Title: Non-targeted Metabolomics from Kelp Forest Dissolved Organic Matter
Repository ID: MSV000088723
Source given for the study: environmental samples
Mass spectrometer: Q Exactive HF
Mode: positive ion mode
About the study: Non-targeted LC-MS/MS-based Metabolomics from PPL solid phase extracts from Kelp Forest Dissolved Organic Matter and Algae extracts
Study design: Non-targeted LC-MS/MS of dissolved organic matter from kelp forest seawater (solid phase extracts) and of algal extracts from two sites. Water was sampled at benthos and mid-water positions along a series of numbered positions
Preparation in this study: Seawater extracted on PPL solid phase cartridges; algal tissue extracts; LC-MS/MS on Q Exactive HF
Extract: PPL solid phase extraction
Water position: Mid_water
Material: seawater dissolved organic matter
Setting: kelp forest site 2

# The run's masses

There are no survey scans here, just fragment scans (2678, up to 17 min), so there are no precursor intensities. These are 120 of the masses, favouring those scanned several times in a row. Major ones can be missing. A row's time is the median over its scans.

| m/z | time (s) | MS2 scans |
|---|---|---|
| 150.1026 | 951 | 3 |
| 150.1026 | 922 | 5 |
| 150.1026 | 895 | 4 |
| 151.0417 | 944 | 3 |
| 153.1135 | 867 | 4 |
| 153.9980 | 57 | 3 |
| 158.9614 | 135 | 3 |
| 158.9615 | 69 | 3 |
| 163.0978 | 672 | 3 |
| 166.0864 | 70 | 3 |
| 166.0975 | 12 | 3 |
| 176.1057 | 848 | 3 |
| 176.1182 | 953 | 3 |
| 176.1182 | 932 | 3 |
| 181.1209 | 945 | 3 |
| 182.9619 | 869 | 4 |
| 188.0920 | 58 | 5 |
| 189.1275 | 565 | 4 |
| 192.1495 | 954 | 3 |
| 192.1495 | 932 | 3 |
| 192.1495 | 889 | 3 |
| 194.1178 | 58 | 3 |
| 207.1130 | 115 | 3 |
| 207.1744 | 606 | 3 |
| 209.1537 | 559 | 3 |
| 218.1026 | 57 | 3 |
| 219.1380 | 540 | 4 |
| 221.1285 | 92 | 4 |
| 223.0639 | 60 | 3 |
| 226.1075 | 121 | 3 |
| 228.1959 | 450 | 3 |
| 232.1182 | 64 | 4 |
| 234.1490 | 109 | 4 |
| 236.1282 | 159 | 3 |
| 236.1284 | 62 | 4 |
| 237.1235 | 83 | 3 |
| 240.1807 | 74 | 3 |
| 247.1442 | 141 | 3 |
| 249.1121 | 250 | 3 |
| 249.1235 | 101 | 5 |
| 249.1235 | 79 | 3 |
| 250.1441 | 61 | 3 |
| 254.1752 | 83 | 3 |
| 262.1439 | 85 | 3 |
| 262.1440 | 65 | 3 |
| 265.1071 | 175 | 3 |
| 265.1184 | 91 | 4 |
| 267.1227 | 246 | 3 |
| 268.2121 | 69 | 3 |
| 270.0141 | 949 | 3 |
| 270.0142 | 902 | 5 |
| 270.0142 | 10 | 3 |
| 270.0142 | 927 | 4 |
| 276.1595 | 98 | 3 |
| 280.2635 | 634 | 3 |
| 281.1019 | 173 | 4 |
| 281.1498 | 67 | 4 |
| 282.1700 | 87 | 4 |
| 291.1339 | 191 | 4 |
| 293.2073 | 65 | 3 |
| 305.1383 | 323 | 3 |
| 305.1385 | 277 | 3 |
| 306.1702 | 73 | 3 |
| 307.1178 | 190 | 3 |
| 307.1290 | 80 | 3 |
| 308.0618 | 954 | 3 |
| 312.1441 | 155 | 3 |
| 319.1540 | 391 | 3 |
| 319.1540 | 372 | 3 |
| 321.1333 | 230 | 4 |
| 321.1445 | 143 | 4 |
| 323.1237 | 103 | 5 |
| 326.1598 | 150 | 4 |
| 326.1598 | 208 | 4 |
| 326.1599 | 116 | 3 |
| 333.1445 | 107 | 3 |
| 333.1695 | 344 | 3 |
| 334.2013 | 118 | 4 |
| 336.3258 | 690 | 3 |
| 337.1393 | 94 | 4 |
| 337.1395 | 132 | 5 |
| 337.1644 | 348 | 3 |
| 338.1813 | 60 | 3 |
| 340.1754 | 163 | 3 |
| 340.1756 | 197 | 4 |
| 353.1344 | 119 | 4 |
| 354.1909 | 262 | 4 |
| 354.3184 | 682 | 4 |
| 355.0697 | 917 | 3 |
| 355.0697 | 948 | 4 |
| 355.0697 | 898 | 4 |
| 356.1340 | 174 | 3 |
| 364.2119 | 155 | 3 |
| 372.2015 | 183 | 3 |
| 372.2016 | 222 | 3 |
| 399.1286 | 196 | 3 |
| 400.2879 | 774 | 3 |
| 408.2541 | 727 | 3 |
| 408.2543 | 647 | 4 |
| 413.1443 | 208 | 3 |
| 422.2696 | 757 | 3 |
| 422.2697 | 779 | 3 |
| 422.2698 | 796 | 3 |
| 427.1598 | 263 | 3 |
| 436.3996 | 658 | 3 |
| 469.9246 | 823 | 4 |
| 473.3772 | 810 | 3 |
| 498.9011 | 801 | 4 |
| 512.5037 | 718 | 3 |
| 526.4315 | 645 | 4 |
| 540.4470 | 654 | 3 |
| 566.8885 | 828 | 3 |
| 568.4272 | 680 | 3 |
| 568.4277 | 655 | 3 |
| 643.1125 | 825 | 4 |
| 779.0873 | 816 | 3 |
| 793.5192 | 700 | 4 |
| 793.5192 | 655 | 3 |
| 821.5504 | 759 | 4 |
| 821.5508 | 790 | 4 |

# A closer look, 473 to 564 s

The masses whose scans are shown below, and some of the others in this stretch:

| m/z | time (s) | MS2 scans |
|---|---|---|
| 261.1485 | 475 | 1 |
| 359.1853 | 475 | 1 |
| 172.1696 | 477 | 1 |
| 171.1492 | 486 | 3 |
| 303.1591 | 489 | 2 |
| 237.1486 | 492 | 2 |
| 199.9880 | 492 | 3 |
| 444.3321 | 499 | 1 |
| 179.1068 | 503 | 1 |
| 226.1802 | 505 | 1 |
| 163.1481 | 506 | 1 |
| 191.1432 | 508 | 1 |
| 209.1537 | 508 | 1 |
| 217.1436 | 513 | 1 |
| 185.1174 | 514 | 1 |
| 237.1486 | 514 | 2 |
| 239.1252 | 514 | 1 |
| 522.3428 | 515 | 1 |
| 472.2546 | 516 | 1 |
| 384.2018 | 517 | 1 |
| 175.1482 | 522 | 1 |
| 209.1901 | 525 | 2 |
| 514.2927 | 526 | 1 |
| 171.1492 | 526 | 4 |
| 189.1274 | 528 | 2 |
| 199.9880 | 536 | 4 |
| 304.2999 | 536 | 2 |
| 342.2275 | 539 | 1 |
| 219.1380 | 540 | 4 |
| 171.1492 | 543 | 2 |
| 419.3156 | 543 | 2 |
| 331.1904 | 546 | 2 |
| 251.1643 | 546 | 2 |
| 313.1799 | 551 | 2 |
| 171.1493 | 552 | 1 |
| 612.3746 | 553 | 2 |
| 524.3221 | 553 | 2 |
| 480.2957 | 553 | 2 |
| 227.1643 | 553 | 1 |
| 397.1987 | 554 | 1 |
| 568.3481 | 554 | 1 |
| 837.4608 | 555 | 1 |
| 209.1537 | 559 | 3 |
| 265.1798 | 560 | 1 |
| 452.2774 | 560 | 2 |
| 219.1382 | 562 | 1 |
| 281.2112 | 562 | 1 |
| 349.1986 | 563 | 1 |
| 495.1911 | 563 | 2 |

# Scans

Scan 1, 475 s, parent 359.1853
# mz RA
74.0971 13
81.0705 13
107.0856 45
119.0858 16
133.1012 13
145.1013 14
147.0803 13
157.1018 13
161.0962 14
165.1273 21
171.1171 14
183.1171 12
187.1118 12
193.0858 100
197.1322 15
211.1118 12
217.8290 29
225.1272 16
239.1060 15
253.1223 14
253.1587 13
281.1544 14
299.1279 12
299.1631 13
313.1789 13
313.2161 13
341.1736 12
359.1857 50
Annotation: The ion is C21H27O5+.
Fragment ions:
- 359.1857 C21H27O5+ precursor
- 299.1279 C18H19O4+ (loss of C3H8O)
- 281.1544 C19H21O2+ (loss of C2H6O3)
- 253.1587 C18H21O+
- 253.1223 C17H17O2+
- 225.1272 C16H17O+
- 211.1118 C15H15O+
- 197.1322 C15H17+
- 193.0858 C11H13O3+
- 187.1118 C13H15O+
- 183.1171 C14H15+
- 171.1171 C13H15+
- 165.1273 C11H17O+
- 161.0962 C11H13O+
- 157.1018 C12H13+
- 147.0803 C10H11O+
- 145.1013 C11H13+
- 133.1012 C10H13+
- 119.0858 C9H11+
- 107.0856 C8H11+
- 81.0705 C6H9+
Structure candidates for C21H26O5 [M+H]+, most likely first:
- COC1=CC(C)C2CC3OC(=O)C=C4C5(C)OC5CC(C43C)C2(C)C1=O 0.08
- COC1C23OC2CC2C4=C(CCC2(C)C3=CC2OC21C(C)C)C(=O)OC4 0.05
- CC1CC2(C)C(CC3OC34C(=O)C(C(C)C)CC3OC324)C2=C1C(=O)OC2 0.04
- COC1=CC(C)C2CC3OC(=O)CC4C(C)=CC(=O)C(C2(C)C1=O)C34C 0.03
- none of these 0.80

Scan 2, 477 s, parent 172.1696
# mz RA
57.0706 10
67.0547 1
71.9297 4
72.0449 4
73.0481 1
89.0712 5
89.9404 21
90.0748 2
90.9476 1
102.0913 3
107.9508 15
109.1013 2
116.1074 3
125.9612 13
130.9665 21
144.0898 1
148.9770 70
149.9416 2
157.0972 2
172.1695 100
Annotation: Ion formula probably C10H22NO+. Much of the strong signal is not assigned to this ion.

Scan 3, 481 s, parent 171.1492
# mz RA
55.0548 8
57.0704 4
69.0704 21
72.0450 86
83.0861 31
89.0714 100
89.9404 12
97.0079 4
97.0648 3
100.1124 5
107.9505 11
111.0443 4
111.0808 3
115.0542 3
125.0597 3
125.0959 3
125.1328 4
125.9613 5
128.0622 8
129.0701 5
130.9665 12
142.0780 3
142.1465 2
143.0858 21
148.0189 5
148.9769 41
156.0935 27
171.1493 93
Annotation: Tentatively 3-Cyclohexyl-1,1-dimethylurea, CN(C)C(=O)NC1CCCCC1 (C9H18N2O, [M+H]+).
Fragment ions:
- 171.1493 C9H19N2O+ precursor
- 100.1124 C6H14N+ (loss of C3H5NO)
- 89.0714 C3H9N2O+ (loss of C6H10)
- 83.0861 C6H11+ (loss of C3H8N2O)
- 72.0450 C3H6NO+ (loss of C6H13N)
- 69.0704 C5H9+
- 55.0548 C4H7+
Structure candidates for C9H18N2O [M+H]+, most likely first:
- 3-Cyclohexyl-1,1-dimethylurea, CN(C)C(=O)NC1CCCCC1 0.54
- none of these 0.46

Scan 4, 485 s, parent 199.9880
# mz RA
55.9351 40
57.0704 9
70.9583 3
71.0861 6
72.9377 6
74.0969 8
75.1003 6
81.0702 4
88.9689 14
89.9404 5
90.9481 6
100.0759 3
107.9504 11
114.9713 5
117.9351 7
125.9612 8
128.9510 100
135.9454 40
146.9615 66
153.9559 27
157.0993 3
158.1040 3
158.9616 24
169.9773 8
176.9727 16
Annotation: Likely inorganic or metal-containing ion.

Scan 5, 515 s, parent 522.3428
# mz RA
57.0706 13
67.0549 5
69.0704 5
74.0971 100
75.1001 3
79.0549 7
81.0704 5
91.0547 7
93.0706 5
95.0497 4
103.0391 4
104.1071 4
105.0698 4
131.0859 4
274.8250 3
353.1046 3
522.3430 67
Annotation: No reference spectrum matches. Formula candidates: C29H48NO7+, score 0.78. Under C29H48NO7+: peaks explained: 131.0859 C10H11+, 104.1071 C5H14NO+, 103.0391 C4H7O3+, 95.0497 C6H7O+, 93.0706 C7H9+, 91.0547 C7H7+, 81.0704 C6H9+, 79.0549 C6H7+, 74.0971 C4H12N+, 69.0704 C5H9+, 67.0549 C5H7+, 57.0706 C4H9+.

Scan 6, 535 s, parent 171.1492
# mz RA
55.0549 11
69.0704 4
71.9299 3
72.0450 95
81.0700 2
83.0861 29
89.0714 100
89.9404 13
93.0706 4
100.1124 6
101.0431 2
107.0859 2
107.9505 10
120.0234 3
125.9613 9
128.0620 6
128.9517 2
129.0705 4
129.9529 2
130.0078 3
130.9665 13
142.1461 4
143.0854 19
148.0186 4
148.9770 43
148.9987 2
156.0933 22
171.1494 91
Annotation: Tentatively 3-Cyclohexyl-1,1-dimethylurea, CN(C)C(=O)NC1CCCCC1 (C9H18N2O, [M+H]+).
Fragment ions:
- 171.1494 C9H19N2O+ precursor
- 100.1124 C6H14N+ (loss of C3H5NO)
- 89.0714 C3H9N2O+ (loss of C6H10)
- 83.0861 C6H11+ (loss of C3H8N2O)
- 72.0450 C3H6NO+ (loss of C6H13N)
- 55.0549 C4H7+
Structure candidates for C9H18N2O [M+H]+, most likely first:
- 3-Cyclohexyl-1,1-dimethylurea, CN(C)C(=O)NC1CCCCC1 0.54
- none of these 0.46

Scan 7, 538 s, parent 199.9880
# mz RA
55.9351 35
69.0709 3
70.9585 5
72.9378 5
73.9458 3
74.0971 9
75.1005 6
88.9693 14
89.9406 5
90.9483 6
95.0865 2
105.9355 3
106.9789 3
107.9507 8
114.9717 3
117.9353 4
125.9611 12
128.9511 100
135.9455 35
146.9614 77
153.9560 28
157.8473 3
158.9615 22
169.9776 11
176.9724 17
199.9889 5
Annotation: Likely inorganic or metal-containing ion.

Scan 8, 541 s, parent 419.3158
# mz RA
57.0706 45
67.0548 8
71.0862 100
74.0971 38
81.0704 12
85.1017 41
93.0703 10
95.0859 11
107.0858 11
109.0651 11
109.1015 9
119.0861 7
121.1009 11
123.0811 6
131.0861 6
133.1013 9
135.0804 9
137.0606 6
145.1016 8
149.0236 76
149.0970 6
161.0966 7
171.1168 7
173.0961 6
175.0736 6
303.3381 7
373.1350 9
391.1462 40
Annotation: Tentatively Diisononyl phthalate, CC(C)CCCCCCOC(=O)c1ccccc1C(=O)OCCCCCCC(C)C or a related isomer (C26H42O4, [M+H]+). Likely class: Benzene and substituted derivatives.
Fragment ions:
- 173.0961 C12H13O+
- 171.1168 C13H15+
- 161.0966 C11H13O+
- 149.0970 C10H13O+
- 149.0236 C8H5O3+
- 145.1016 C11H13+
- 137.0606 C8H9O2+
- 135.0804 C9H11O+
- 133.1013 C10H13+
- 131.0861 C10H11+
- 123.0811 C8H11O+
- 121.1009 C9H13+
- 119.0861 C9H11+
- 109.1015 C8H13+
- 109.0651 C7H9O+
- 107.0858 C8H11+
- 95.0859 C7H11+
- 93.0703 C7H9+
- 85.1017 C6H13+
- 81.0704 C6H9+
- 71.0862 C5H11+
- 67.0548 C5H7+
- 57.0706 C4H9+

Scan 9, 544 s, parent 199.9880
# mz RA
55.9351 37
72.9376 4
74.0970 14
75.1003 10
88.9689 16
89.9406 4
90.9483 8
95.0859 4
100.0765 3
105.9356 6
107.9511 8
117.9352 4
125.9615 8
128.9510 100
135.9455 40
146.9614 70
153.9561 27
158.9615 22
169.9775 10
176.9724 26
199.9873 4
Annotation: Likely inorganic or metal-containing ion.

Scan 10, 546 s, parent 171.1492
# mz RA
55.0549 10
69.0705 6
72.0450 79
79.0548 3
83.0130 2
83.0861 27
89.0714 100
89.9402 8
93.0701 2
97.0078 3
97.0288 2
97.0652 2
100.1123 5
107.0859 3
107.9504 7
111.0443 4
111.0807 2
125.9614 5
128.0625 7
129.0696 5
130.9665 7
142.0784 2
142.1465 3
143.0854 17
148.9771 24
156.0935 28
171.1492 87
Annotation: Tentatively 3-Cyclohexyl-1,1-dimethylurea, CN(C)C(=O)NC1CCCCC1 (C9H18N2O, [M+H]+).
Fragment ions:
- 171.1492 C9H19N2O+ precursor
- 100.1123 C6H14N+ (loss of C3H5NO)
- 89.0714 C3H9N2O+ (loss of C6H10)
- 83.0861 C6H11+ (loss of C3H8N2O)
- 72.0450 C3H6NO+ (loss of C6H13N)
- 69.0705 C5H9+
- 55.0549 C4H7+
Structure candidates for C9H18N2O [M+H]+, most likely first:
- 3-Cyclohexyl-1,1-dimethylurea, CN(C)C(=O)NC1CCCCC1 0.54
- none of these 0.46

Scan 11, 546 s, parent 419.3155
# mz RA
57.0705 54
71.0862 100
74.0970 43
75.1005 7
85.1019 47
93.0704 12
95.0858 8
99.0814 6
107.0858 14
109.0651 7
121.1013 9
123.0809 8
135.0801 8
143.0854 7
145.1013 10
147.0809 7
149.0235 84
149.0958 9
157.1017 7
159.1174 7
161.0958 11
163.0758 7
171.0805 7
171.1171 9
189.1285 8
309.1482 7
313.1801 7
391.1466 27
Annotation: C26H43O4+; most likely C26H42O4 as [M+H]+. No structure assigned. Likely class: Benzene and substituted derivatives.
Fragment ions:
- 189.1285 C13H17O+
- 171.1171 C13H15+
- 171.0805 C12H11O+
- 163.0758 C10H11O2+
- 161.0958 C11H13O+
- 159.1174 C12H15+
- 157.1017 C12H13+
- 149.0958 C10H13O+
- 149.0235 C8H5O3+
- 147.0809 C10H11O+
- 145.1013 C11H13+
- 143.0854 C11H11+
- 135.0801 C9H11O+
- 123.0809 C8H11O+
- 121.1013 C9H13+
- 109.0651 C7H9O+
- 107.0858 C8H11+
- 99.0814 C6H11O+
- 95.0858 C7H11+
- 93.0704 C7H9+
- 85.1019 C6H13+
- 71.0862 C5H11+
- 57.0705 C4H9+

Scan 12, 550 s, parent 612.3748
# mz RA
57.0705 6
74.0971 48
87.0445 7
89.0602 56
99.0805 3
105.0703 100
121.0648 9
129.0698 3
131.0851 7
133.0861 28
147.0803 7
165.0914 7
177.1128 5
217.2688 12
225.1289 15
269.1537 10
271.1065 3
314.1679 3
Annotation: Ion formula probably C32H54NO10+. A better scan would help confirm this.
Fragment ions:
- 269.1537 C18H21O2+
- 225.1289 C16H17O+
- 177.1128 C8H17O4+
- 165.0914 C10H13O2+
- 147.0803 C10H11O+
- 133.0861 C6H13O3+
- 131.0851 C10H11+
- 121.0648 C8H9O+
- 105.0703 C8H9+
- 89.0602 C4H9O2+
- 87.0445 C4H7O2+
- 57.0705 C4H9+

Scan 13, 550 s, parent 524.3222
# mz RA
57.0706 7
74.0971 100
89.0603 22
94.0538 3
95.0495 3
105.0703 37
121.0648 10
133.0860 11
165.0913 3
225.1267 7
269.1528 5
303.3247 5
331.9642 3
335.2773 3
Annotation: Ion formula probably C28H46NO8+.
Fragment ions:
- 121.0648 C8H9O+
- 105.0703 C8H9+
- 57.0706 C4H9+

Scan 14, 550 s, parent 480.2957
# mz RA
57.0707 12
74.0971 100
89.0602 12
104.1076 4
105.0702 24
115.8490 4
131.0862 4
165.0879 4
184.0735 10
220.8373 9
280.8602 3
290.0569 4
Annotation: The ion is C26H42NO7+. A better scan would help confirm this.
Fragment ions:
- 105.0702 C8H9+
- 57.0707 C4H9+

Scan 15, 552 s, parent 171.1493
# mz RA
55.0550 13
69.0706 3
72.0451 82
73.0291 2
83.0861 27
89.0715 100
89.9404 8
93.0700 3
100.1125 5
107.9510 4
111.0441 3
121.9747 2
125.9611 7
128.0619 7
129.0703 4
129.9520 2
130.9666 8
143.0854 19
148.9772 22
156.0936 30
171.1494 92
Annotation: Tentatively 3-Cyclohexyl-1,1-dimethylurea, CN(C)C(=O)NC1CCCCC1 (C9H18N2O, [M+H]+).
Fragment ions:
- 171.1494 C9H19N2O+ precursor
- 100.1125 C6H14N+ (loss of C3H5NO)
- 89.0715 C3H9N2O+ (loss of C6H10)
- 83.0861 C6H11+ (loss of C3H8N2O)
- 72.0451 C3H6NO+ (loss of C6H13N)
- 55.0550 C4H7+
Structure candidates for C9H18N2O [M+H]+, most likely first:
- 3-Cyclohexyl-1,1-dimethylurea, CN(C)C(=O)NC1CCCCC1 0.55
- none of these 0.45

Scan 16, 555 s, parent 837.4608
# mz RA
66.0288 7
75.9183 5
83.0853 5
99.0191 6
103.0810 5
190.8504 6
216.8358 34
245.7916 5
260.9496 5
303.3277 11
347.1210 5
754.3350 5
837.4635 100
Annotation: Ion formula probably C42H70NaO15+. This ion alone may not settle the call.

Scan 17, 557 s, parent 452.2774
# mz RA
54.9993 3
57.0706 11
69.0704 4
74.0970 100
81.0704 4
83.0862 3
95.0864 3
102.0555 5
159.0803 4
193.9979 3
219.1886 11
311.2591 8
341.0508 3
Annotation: C21H43NO7P+; most likely C21H42NO7P as [M+H]+. No structure assigned. Likely class: Glycerophospholipids. A better scan would help confirm this.
Fragment ions:
- 311.2591 C19H35O3+
- 102.0555 C4H8NO2+
- 74.0970 C4H12N+
- 69.0704 C5H9+
- 57.0706 C4H9+

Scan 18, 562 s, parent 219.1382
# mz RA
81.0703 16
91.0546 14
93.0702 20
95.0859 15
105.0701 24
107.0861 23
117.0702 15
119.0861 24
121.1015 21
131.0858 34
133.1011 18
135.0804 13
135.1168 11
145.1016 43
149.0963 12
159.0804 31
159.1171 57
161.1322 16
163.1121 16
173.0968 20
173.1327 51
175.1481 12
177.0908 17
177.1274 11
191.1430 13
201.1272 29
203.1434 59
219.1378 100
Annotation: The ion is C14H19O2+.
Fragment ions:
- 219.1378 C14H19O2+ precursor
- 201.1272 C14H17O+ (loss of H2O)
- 191.1430 C13H19O+ (loss of CO)
- 177.1274 C12H17O+ (loss of C2H2O)
- 177.0908 C11H13O2+ (loss of C3H6)
- 175.1481 C13H19+ (loss of CO2)
- 173.1327 C13H17+ (loss of CH2O2)
- 173.0968 C12H13O+ (loss of C2H6O)
- 163.1121 C11H15O+ (loss of C3H4O)
- 161.1322 C12H17+ (loss of C2H2O2)
- 159.1171 C12H15+ (loss of C2H4O2)
- 159.0804 C11H11O+ (loss of C3H8O)
- 149.0963 C10H13O+ (loss of C4H6O)
- 145.1016 C11H13+ (loss of C3H6O2)
- 135.1168 C10H15+ (loss of C4H4O2)
- 135.0804 C9H11O+ (loss of C5H8O)
- 133.1011 C10H13+ (loss of C4H6O2)
- 131.0858 C10H11+ (loss of C4H8O2)
- 121.1015 C9H13+ (loss of C5H6O2)
- 119.0861 C9H11+
- 117.0702 C9H9+
- 107.0861 C8H11+
- 105.0701 C8H9+
- 95.0859 C7H11+
- 93.0702 C7H9+
- 91.0546 C7H7+
- 81.0703 C6H9+

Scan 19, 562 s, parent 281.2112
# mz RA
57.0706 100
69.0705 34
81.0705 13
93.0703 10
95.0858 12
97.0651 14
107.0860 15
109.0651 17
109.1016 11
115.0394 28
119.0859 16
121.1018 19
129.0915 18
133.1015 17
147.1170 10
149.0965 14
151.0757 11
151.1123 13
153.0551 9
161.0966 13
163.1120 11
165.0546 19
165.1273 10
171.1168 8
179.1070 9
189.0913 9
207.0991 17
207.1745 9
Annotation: C17H29O3+; most likely C17H28O3 as [M+H]+. No structure assigned.
Fragment ions:
- 207.1745 C14H23O+ (loss of C3H6O2)
- 179.1070 C11H15O2+
- 165.1273 C11H17O+
- 163.1120 C11H15O+
- 153.0551 C8H9O3+
- 151.1123 C10H15O+
- 151.0757 C9H11O2+
- 149.0965 C10H13O+
- 147.1170 C11H15+
- 133.1015 C10H13+
- 129.0915 C7H13O2+
- 121.1018 C9H13+
- 119.0859 C9H11+
- 115.0394 C5H7O3+
- 109.1016 C8H13+
- 109.0651 C7H9O+
- 107.0860 C8H11+
- 97.0651 C6H9O+
- 95.0858 C7H11+
- 93.0703 C7H9+
- 81.0705 C6H9+
- 69.0705 C5H9+
- 57.0706 C4H9+

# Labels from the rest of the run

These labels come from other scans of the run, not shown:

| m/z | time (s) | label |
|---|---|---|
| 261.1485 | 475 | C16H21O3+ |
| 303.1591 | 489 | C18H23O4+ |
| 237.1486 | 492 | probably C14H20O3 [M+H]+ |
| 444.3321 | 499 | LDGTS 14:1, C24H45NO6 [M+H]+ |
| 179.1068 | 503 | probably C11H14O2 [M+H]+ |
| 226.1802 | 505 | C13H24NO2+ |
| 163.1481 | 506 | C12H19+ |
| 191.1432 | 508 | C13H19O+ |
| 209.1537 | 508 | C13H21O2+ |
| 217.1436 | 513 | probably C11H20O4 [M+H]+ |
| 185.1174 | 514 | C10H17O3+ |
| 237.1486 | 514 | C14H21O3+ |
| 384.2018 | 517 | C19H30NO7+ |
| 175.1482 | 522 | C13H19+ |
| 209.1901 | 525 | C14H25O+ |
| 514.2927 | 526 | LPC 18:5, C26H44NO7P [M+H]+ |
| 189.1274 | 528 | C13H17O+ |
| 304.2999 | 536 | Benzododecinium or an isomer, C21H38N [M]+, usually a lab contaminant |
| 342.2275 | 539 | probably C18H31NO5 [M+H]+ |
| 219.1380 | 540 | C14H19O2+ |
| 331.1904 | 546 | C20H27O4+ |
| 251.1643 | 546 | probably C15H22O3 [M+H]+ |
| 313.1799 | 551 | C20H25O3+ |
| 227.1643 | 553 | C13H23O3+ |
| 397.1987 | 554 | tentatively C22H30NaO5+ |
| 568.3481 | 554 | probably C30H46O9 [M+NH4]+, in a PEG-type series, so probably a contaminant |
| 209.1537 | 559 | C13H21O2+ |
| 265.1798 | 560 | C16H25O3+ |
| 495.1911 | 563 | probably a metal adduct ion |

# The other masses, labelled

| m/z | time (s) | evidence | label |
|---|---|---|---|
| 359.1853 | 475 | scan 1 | C21H27O5+ |
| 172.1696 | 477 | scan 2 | tentatively C10H22NO+ (the spectrum may be mixed) |
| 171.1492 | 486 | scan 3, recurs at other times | tentatively 3-Cyclohexyl-1,1-dimethylurea, C9H18N2O [M+H]+ (perhaps background, or a peak's tail) |
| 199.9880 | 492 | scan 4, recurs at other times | probably an inorganic or metal-containing ion (perhaps background, or a peak's tail) |
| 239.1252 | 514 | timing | probably [M+Na]+ of the molecule that gives 217.1436 (C11H20O4) |
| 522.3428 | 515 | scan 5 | unassigned |
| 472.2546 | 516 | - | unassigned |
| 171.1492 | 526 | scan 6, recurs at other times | tentatively 3-Cyclohexyl-1,1-dimethylurea, C9H18N2O [M+H]+ (perhaps background, or a peak's tail) |
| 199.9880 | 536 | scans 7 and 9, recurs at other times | probably an inorganic or metal-containing ion (perhaps background, or a peak's tail) |
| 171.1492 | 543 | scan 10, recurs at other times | tentatively 3-Cyclohexyl-1,1-dimethylurea, C9H18N2O [M+H]+ (perhaps background, or a peak's tail) |
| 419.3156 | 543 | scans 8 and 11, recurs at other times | tentatively Diisononyl phthalate or an isomer, C26H42O4 [M+H]+, usually a lab contaminant (perhaps background, or a peak's tail) |
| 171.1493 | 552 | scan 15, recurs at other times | tentatively 3-Cyclohexyl-1,1-dimethylurea, C9H18N2O [M+H]+ (perhaps background, or a peak's tail) |
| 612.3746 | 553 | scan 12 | tentatively C32H54NO10+, in a PEG-type series, so probably a contaminant |
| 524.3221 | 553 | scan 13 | tentatively C28H46NO8+, in a PEG-type series, so probably a contaminant |
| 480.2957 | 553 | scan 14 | probably C26H42NO7+, in a PEG-type series, so probably a contaminant |
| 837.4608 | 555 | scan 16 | tentatively C42H70NaO15+ |
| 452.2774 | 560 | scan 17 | probably C21H42NO7P [M+H]+ |
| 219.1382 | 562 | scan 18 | C14H19O2+ |
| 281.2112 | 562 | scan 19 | probably C17H28O3 [M+H]+ |
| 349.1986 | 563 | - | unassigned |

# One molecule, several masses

- At 513 s, 2 masses probably come from one molecule, C11H20O4: 217.1436 [M+H]+ and 239.1252 [M+Na]+.